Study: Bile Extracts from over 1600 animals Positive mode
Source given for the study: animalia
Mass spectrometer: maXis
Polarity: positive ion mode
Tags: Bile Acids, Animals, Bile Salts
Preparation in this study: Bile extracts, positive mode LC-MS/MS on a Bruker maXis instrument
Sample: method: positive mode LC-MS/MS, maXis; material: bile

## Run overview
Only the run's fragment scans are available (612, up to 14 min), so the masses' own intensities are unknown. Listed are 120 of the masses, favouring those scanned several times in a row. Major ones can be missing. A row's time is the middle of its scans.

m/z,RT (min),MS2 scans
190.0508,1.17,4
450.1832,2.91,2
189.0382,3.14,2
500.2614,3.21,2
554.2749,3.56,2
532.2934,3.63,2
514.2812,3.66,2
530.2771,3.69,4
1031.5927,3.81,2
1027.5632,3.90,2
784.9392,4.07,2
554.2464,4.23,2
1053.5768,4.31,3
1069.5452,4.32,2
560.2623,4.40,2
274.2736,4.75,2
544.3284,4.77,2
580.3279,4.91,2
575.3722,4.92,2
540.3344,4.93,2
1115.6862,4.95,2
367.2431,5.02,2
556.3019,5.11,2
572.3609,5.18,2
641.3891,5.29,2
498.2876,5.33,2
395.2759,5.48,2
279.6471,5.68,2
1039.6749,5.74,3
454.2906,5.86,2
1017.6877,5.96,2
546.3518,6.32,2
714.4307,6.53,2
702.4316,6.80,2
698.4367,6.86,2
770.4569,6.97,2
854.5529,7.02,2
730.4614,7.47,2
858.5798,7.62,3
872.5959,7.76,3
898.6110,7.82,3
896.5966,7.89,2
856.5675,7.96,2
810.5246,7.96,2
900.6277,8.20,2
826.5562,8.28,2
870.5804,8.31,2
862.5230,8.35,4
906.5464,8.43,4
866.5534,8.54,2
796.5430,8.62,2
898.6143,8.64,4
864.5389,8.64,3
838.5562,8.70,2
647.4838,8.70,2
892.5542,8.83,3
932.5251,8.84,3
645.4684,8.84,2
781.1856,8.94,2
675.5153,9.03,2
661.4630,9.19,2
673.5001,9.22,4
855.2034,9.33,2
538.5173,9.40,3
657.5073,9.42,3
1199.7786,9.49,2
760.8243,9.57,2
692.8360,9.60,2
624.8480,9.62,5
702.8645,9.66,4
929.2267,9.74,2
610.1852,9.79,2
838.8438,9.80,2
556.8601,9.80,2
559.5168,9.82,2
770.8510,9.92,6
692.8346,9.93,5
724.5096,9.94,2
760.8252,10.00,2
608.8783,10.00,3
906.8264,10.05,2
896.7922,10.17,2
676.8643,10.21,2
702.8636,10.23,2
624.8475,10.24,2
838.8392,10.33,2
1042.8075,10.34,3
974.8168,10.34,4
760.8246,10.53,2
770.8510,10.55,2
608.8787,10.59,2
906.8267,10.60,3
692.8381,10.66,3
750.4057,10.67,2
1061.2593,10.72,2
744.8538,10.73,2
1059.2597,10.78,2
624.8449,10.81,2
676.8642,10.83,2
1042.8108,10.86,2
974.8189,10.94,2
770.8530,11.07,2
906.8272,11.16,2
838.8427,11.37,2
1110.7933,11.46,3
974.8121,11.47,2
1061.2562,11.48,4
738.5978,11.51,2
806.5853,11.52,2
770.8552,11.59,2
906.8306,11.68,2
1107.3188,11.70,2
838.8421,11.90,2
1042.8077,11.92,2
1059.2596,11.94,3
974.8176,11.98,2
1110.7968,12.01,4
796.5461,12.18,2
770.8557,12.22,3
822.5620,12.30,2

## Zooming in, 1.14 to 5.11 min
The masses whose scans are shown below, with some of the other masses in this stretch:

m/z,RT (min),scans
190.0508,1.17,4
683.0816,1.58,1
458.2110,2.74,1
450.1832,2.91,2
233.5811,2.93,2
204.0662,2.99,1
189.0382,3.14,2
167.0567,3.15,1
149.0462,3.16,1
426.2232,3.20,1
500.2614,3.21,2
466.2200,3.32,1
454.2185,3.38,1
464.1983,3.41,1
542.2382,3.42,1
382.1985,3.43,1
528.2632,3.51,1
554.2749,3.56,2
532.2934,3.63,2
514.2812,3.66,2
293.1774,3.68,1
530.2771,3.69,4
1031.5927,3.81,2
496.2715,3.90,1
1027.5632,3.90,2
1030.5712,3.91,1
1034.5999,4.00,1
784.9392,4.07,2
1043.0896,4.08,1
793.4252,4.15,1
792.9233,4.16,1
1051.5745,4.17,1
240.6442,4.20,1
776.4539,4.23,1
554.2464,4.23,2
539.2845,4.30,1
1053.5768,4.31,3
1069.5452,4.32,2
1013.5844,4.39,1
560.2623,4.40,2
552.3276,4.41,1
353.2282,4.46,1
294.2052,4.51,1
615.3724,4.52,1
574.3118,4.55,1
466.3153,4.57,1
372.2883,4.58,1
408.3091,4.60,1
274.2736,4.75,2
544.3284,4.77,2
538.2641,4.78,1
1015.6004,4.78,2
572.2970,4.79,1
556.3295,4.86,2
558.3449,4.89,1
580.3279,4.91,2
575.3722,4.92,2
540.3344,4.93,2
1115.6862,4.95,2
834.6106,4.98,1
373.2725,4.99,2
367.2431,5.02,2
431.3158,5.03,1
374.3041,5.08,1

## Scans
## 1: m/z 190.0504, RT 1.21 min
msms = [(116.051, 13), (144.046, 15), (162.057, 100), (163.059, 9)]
Neutral losses: CO to 162.057, CH2O2 to 144.046, C2H2O3 to 116.051.

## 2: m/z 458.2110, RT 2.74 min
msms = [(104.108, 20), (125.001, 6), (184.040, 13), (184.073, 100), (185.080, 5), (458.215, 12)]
A weak lead: LPC 10:1;O3, C18H36NO10P, [M+H]+. Estimated probability 0.77.
Peak assignments:
  104.108: C5H14NO+
  125.001: C2H6O4P+
  184.040: C11H6NO2+
  185.080: C9H13O4+
  458.215: C18H37NO10P+ precursor

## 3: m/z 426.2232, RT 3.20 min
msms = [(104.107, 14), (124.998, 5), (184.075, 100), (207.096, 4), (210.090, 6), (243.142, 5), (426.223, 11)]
C18H37NO8P+; most likely C18H36NO8P as [M+H]+. No structure assigned. Estimated probability 0.85.
Ranked candidates for C18H36NO8P [M+H]+:
  PC(5:0/5:0), CCCCC(=O)OCC(COP(=O)([O-])OCC[N+](C)(C)C)OC(=O)CCCC: 0.09
  not listed: 0.91
Peak assignments:
  104.107: C5H14NO+
  426.223: C18H37NO8P+ precursor

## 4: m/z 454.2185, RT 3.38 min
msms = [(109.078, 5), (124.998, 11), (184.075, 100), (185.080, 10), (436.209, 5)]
C19H37NO9P+; most likely C19H37NO9P as [M]+. No structure assigned. Estimated probability 0.73.
Ranked candidates for C19H37NO9P [M]+:
  1-O-caproyl-2-O-(5-oxovaleryl)-glycero-3-phosphocholine, CCCCCC(=O)OCC(COP(=O)(O)OCC[N+](C)(C)C)OC(=O)CCCC=O: 0.39
  not listed: 0.61
Peak assignments:
  436.209: C19H35NO8P+ (H2O lost)

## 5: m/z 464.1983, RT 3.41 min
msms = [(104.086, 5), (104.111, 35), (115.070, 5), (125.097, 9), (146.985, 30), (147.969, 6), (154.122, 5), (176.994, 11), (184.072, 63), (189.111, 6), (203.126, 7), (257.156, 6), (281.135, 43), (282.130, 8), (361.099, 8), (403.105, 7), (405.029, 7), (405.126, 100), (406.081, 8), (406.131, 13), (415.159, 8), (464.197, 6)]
A weak lead: LPC 10:1;O2, C18H36NO9P, [M+Na]+. Estimated probability 0.90.
Peak assignments:
  125.097: C8H13O+
  146.985: C4H4O4P+
  154.122: C9H16NO+
  189.111: C9H17O4+
  203.126: C10H19O4+
  281.135: C13H22NaO5+
  282.130: C12H21NNaO5+
  361.099: C13H23NaO8P+
  405.126: C15H27NaO9P+ (C3H9N lost)
  464.197: C18H36NNaO9P+ precursor

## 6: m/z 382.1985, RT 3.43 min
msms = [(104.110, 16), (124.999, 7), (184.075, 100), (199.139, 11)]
A weak lead: LPC 8:0;O, C16H34NO8P, [M+H-H2O]+. Estimated probability 0.56.
Peak assignments:
  124.999: C2H6O4P+

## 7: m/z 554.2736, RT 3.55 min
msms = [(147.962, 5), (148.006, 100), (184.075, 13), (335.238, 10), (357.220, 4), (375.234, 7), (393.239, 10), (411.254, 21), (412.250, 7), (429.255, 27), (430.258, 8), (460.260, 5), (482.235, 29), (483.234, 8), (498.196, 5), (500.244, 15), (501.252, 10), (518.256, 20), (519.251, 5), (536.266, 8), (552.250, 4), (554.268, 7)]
C26H45NNaO8S+; most likely C26H45NO8S as [M+Na]+. No structure assigned. Estimated probability 0.93. Class: Steroids and steroid derivatives.
Ranked candidates for C26H45NO8S [M+Na]+:
  CC(CCC(=O)NCCS(=O)(=O)O)C1CCC2C3C(O)C(O)C4CC(O)CCC4(C)C3CC(O)C12C (in silico): 0.08
  CC(CCC(=O)NCCS(=O)(=O)O)C1CCC2C3C(O)CC4C(O)C(O)CCC4(C)C3CC(O)C12C: 0.04
  not listed: 0.88
Peak assignments:
  148.006: C4H6NO3S+
  483.234: C23H40NaO7S+ (C3H5NO lost)
  536.266: C26H43NNaO7S+ (H2O lost)

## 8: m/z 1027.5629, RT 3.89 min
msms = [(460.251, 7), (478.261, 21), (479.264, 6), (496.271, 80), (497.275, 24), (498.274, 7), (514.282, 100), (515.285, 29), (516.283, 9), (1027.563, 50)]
The ion is C52H87N2O14S2+. Estimated probability 0.99.

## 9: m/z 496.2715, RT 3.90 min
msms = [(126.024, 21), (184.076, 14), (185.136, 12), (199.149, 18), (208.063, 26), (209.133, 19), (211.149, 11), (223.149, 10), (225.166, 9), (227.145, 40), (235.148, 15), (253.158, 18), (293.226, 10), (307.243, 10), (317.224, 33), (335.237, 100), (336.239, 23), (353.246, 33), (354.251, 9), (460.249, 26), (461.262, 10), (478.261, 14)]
The ion is C26H42NO6S+. Estimated probability 1.00.
Peak assignments:
  185.136: C11H21S+
  199.149: C15H19+
  208.063: C7H14NO4S+
  209.133: C16H17+
  223.149: C17H19+
  225.166: C14H25S+
  235.148: C18H19+
  253.158: C18H21O+
  293.226: C22H29+
  317.224: C24H29+
  353.246: C24H33O2+
  460.249: C26H38NO4S+ (2 H2O lost)
  478.261: C26H40NO5S+ (H2O lost)

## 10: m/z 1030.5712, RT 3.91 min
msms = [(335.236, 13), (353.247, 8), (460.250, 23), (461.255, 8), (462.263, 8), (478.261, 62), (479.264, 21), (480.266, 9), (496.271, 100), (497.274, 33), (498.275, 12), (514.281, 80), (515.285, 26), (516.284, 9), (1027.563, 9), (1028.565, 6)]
Tentative composition C50H80N9O14+. Another ion of the same compound would help confirm this. Estimated probability 0.65.
Peak assignments:
  335.236: C24H31O+

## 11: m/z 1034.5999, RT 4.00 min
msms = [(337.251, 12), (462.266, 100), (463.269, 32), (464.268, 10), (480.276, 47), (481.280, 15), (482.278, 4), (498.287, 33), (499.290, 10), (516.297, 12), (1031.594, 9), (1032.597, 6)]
C46H92N5O16S2+; most likely C23H44N2O8S as [2M+NH4]+. No structure assigned. Another ion of the same compound would help confirm this. Estimated probability 0.76.

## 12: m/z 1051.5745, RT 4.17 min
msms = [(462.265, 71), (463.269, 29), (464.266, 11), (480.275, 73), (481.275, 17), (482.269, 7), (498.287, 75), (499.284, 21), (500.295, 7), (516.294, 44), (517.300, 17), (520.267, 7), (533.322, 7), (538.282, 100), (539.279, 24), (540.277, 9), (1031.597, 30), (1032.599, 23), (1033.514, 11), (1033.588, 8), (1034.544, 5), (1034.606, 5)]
Tentative composition C54H89N2O14P2+. This spectrum alone may not be enough to confirm it. Estimated probability 0.52.
Peak assignments:
  1034.544: C54H86NO14P2+ (NH3 lost)

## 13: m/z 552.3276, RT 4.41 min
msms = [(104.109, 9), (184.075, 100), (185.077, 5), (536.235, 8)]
A weak lead: LPC 18:2;O2, C26H50NO9P, [M+H]+. A better scan would help confirm this. Estimated probability 0.66.

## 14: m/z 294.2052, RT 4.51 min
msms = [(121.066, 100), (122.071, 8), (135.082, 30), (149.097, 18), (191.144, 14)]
Tentative composition C17H28NO3+. Another ion of the same compound would help confirm this.

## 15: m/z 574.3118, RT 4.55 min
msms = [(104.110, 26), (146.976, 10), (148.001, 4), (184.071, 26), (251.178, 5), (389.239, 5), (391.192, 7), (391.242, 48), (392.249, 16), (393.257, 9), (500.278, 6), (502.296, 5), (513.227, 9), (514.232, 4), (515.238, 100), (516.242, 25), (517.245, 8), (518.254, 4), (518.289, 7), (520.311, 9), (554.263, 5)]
A weak lead: PC 18:1;O, C26H50NO9P, [M+Na]+. Estimated probability 0.82.
Peak assignments:
  515.238: C23H41NaO9P+ (C3H9N lost)

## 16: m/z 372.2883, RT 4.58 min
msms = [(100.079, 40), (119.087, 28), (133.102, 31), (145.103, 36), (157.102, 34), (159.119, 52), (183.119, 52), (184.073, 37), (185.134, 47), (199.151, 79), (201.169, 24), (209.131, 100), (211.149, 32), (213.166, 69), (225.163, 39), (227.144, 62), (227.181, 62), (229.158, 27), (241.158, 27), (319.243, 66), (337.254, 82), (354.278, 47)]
Neutral losses: H2O to 354.278, H2O + NH3 to 337.254. Small ions: 133.102 C10H13+.

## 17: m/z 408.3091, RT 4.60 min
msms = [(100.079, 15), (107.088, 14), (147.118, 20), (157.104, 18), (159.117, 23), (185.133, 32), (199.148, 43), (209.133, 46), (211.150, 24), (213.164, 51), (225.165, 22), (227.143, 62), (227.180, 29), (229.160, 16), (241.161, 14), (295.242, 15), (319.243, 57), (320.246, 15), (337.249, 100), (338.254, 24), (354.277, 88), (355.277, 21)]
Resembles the [M+H]+ spectrum of glycocholic acid (CC(CCC(=O)NCC(=O)O)C1CCC2C3C(O)CC4CC(O)CCC4(C)C3CC(O)C12C, m/z 466.3163); the precursor differs by -C2H2O2. (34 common, 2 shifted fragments) So [M+H]+ of C24H41NO4. The formula is firmer than the structure.
Peak assignments:
  147.118: C11H15+
  159.117: C12H15+
  185.133: C14H17+
  199.148: C15H19+
  209.133: C16H17+
  211.150: C16H19+
  213.164: C16H21+
  295.242: C22H31+
  319.243: C24H31+
  337.249: C24H33O+
  354.277: C24H36NO+ (3 H2O lost)

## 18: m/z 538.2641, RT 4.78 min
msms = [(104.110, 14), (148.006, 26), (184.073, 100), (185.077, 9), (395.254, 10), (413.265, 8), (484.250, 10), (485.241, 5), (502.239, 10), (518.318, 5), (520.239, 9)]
Formula candidates: C22H45NNaO10S+, score 0.09.

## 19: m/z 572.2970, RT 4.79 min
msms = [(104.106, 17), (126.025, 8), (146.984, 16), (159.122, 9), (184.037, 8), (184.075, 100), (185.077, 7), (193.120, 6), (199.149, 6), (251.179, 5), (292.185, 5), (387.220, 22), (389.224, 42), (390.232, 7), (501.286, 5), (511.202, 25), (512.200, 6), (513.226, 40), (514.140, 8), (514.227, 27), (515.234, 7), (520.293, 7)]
Tentative composition C26H48NNaO9P+. Another ion of the same compound would help confirm this. Estimated probability 0.78.
Peak assignments:
  104.106: C5H14NO+
  146.984: C4H4O4P+
  199.149: C15H19+
  513.226: C23H39NaO9P+ (C3H9N lost)
  515.234: C23H41NaO9P+ (C3H7N lost)

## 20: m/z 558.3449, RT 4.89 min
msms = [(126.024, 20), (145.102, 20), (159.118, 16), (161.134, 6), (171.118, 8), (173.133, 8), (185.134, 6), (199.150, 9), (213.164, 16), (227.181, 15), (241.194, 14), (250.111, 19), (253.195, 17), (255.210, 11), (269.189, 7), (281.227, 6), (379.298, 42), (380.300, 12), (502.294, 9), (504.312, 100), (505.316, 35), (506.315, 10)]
Level 3: related to the [M+H]+ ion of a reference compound, CC(CCC(=O)NCCS(=O)(=O)O)C1C(O)CC2C3C(O)CC4CC(O)CCC4(C)C3CCC21C, with +C3H6 (+42.0470 Da). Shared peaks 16, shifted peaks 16. So [M+H]+ of C29H51NO7S. The scaffold is a hypothesis.
Peak assignments:
  145.102: C11H13+
  159.118: C12H15+
  161.134: C9H21S+
  171.118: C13H15+
  173.133: C13H17+
  185.134: C11H21S+
  199.150: C12H23S+
  213.164: C16H21+
  227.181: C14H27S+
  241.194: C18H25+
  250.111: C10H20NO4S+
  253.195: C19H25+
  255.210: C19H27+
  269.189: C19H25O+
  379.298: C27H39O+
  504.312: C29H46NO4S+ (3 H2O lost)

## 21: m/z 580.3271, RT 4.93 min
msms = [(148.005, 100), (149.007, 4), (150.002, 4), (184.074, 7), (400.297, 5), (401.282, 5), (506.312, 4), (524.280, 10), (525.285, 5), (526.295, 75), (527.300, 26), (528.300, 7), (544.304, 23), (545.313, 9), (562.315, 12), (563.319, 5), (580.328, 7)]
Appears at about the same time as scan 20, and the two masses fit one molecule, C29H51NO7S, as [M+H]+ there and [M+Na]+ here. That would make the ion C29H51NNaO7S+.
Peak assignments:
  148.005: C4H6NO3S+
  562.315: C29H49NNaO6S+ (H2O lost)
  580.328: C29H51NNaO7S+ precursor

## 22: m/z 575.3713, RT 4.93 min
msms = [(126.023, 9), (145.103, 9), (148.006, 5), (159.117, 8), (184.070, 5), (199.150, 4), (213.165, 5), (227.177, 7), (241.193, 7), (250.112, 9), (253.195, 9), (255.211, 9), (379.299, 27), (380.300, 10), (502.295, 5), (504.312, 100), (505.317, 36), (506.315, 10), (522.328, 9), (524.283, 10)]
Appears at about the same time as scan 20, and the two masses fit one molecule, C29H51NO7S, as [M+H]+ there and [M+NH4]+ here. That would make the ion C29H55N2O7S+.
Ranked candidates for C29H51NO7S [M+NH4]+:
  CC(CCCC(C)C1CCC2C3C(O)CC4CC(O)CCC4(C)C3CC(O)C12C)C(=O)NCCS(=O)(=O)O: 0.47
  not listed: 0.53
Peak assignments:
  145.103: C8H17S+
  148.006: C4H6NO3S+
  159.117: C12H15+
  241.193: C18H25+
  250.112: C10H20NO4S+
  253.195: C19H25+
  255.211: C19H27+
  504.312: C29H46NO4S+
  522.328: C29H48NO5S+ (2 H2O + NH3 lost)

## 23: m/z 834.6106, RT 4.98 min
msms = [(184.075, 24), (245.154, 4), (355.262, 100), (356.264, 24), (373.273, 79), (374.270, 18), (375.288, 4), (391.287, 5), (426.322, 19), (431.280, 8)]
The ion is C48H84NO10+. Estimated probability 0.97.
Peak assignments:
  245.154: C16H21O2+
  355.262: C24H35O2+
  373.273: C24H37O3+
  374.270: C23H36NO3+
  375.288: C24H39O3+
  426.322: C24H44NO5+
  431.280: C26H39O5+

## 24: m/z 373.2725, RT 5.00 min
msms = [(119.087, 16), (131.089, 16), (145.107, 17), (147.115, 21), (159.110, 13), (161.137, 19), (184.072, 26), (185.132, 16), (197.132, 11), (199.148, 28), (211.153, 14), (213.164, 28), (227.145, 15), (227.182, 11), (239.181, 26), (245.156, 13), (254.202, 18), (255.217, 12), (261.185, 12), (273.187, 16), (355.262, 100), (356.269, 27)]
The ion is C24H37O3+. Estimated probability 0.95.
Peak assignments:
  185.132: C14H17+
  197.132: C15H17+
  199.148: C15H19+
  213.164: C16H21+
  227.145: C16H19O+
  239.181: C18H23+
  261.185: C17H25O2+
  273.187: C18H25O2+
  355.262: C24H35O2+ (H2O lost)

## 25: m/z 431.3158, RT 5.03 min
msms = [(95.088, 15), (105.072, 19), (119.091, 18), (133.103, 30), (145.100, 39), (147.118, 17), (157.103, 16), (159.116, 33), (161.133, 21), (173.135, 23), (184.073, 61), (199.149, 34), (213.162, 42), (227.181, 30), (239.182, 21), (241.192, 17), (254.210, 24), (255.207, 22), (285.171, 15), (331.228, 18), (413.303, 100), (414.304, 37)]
Precursor ion composition C27H43O4+; no structure assigned.
Peak assignments:
  145.100: C11H13+
  147.118: C11H15+
  159.116: C12H15+
  161.133: C12H17+
  199.149: C15H19+
  213.162: C16H21+
  227.181: C17H23+
  331.228: C21H31O3+
  413.303: C27H41O3+ (H2O lost)

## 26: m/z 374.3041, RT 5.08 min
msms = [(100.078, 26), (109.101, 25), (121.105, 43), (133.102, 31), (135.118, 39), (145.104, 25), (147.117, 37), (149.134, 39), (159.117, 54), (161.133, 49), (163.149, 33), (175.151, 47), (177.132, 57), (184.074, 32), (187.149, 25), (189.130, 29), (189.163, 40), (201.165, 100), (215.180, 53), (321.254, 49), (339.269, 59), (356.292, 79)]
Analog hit: a known compound | CC(CCC(=O)O)C1CCC2C3CCC4C(O)C(O)CCC4(C)C3CCC12C | [M+H-H2O]+ | delta -0.9840 | +HN -O. 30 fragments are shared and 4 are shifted. Ion formula C24H40NO2+. The link is tentative.
Peak assignments:
  109.101: C8H13+
  133.102: C10H13+
  135.118: C10H15+
  147.117: C11H15+
  149.134: C11H17+
  159.117: C12H15+
  161.133: C12H17+
  163.149: C12H19+
  187.149: C14H19+
  189.163: C14H21+
  201.165: C15H21+
  215.180: C16H23+
  339.269: C24H35O+ (H2O + NH3 lost)
  356.292: C24H38NO+ (H2O lost)

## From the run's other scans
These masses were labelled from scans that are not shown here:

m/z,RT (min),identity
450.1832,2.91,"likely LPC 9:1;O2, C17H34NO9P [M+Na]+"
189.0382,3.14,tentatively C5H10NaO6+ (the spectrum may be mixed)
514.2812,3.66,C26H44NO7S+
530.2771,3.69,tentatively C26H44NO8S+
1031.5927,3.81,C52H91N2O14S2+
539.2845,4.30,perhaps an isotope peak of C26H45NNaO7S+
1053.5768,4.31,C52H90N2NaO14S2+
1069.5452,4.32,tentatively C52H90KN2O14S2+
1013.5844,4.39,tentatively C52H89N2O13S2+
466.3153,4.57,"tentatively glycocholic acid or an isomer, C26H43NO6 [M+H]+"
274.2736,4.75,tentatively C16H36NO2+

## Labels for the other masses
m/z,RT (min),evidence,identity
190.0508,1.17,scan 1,unknown
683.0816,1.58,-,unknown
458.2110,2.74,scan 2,"tentatively LPC 10:1;O3, C18H36NO10P [M+H]+"
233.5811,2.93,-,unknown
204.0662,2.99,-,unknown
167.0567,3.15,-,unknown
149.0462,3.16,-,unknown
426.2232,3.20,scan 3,probably C18H36NO8P [M+H]+
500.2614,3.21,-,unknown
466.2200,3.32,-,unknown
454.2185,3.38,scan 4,probably C19H37NO9P [M]+
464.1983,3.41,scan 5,"tentatively LPC 10:1;O2, C18H36NO9P [M+Na]+"
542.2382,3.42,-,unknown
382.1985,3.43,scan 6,"tentatively LPC 8:0;O, C16H34NO8P [M+H-H2O]+"
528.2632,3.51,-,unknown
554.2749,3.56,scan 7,probably C26H45NO8S [M+Na]+
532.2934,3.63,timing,probably [M+H]+ of the molecule that gives 554.2749 (C26H45NO8S)
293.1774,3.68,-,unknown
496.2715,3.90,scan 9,C26H42NO6S+
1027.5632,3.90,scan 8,C52H87N2O14S2+
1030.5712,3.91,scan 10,tentatively C50H80N9O14+
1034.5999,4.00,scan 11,probably C23H44N2O8S [2M+NH4]+
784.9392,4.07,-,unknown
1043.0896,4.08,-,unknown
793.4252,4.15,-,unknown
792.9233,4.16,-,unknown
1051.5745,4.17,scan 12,tentatively C54H89N2O14P2+
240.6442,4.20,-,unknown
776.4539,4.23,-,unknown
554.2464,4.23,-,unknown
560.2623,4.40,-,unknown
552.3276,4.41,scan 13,"tentatively LPC 18:2;O2, C26H50NO9P [M+H]+"
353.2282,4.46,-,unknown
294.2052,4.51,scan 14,tentatively C17H28NO3+
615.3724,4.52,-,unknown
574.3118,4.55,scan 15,"tentatively PC 18:1;O, C26H50NO9P [M+Na]+"
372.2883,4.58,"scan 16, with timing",probably [M+H-2H2O]+ of the molecule that gives 408.3091 (C24H41NO4)
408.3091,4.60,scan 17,probably C24H41NO4 [M+H]+
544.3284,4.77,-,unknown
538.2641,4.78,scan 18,unknown
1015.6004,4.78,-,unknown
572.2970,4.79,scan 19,tentatively C26H48NNaO9P+
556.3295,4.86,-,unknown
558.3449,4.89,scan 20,probably C29H51NO7S [M+H]+
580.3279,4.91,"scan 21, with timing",probably [M+Na]+ of the molecule that gives 558.3449 (C29H51NO7S)
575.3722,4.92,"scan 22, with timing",probably [M+NH4]+ of the molecule that gives 558.3449 (C29H51NO7S)
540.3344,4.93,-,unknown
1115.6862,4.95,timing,probably [2M+H]+ of the molecule that gives 558.3449 (C29H51NO7S)
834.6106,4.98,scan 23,C48H84NO10+
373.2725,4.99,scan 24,C24H37O3+
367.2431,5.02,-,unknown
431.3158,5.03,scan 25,C27H43O4+
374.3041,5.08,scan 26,C24H40NO2+

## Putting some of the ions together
- At 3.56 min, 2 masses probably come from one molecule, C26H45NO8S: 554.2749 [M+Na]+ and 532.2934 [M+H]+.
- At 4.60 min, 2 masses probably come from one molecule, C24H41NO4: 408.3091 [M+H]+ and 372.2883 [M+H-2H2O]+.
- At 4.89 min, 4 masses probably come from one molecule, C29H51NO7S: 558.3449 [M+H]+, 580.3279 [M+Na]+, 575.3722 [M+NH4]+ and 1115.6862 [2M+H]+.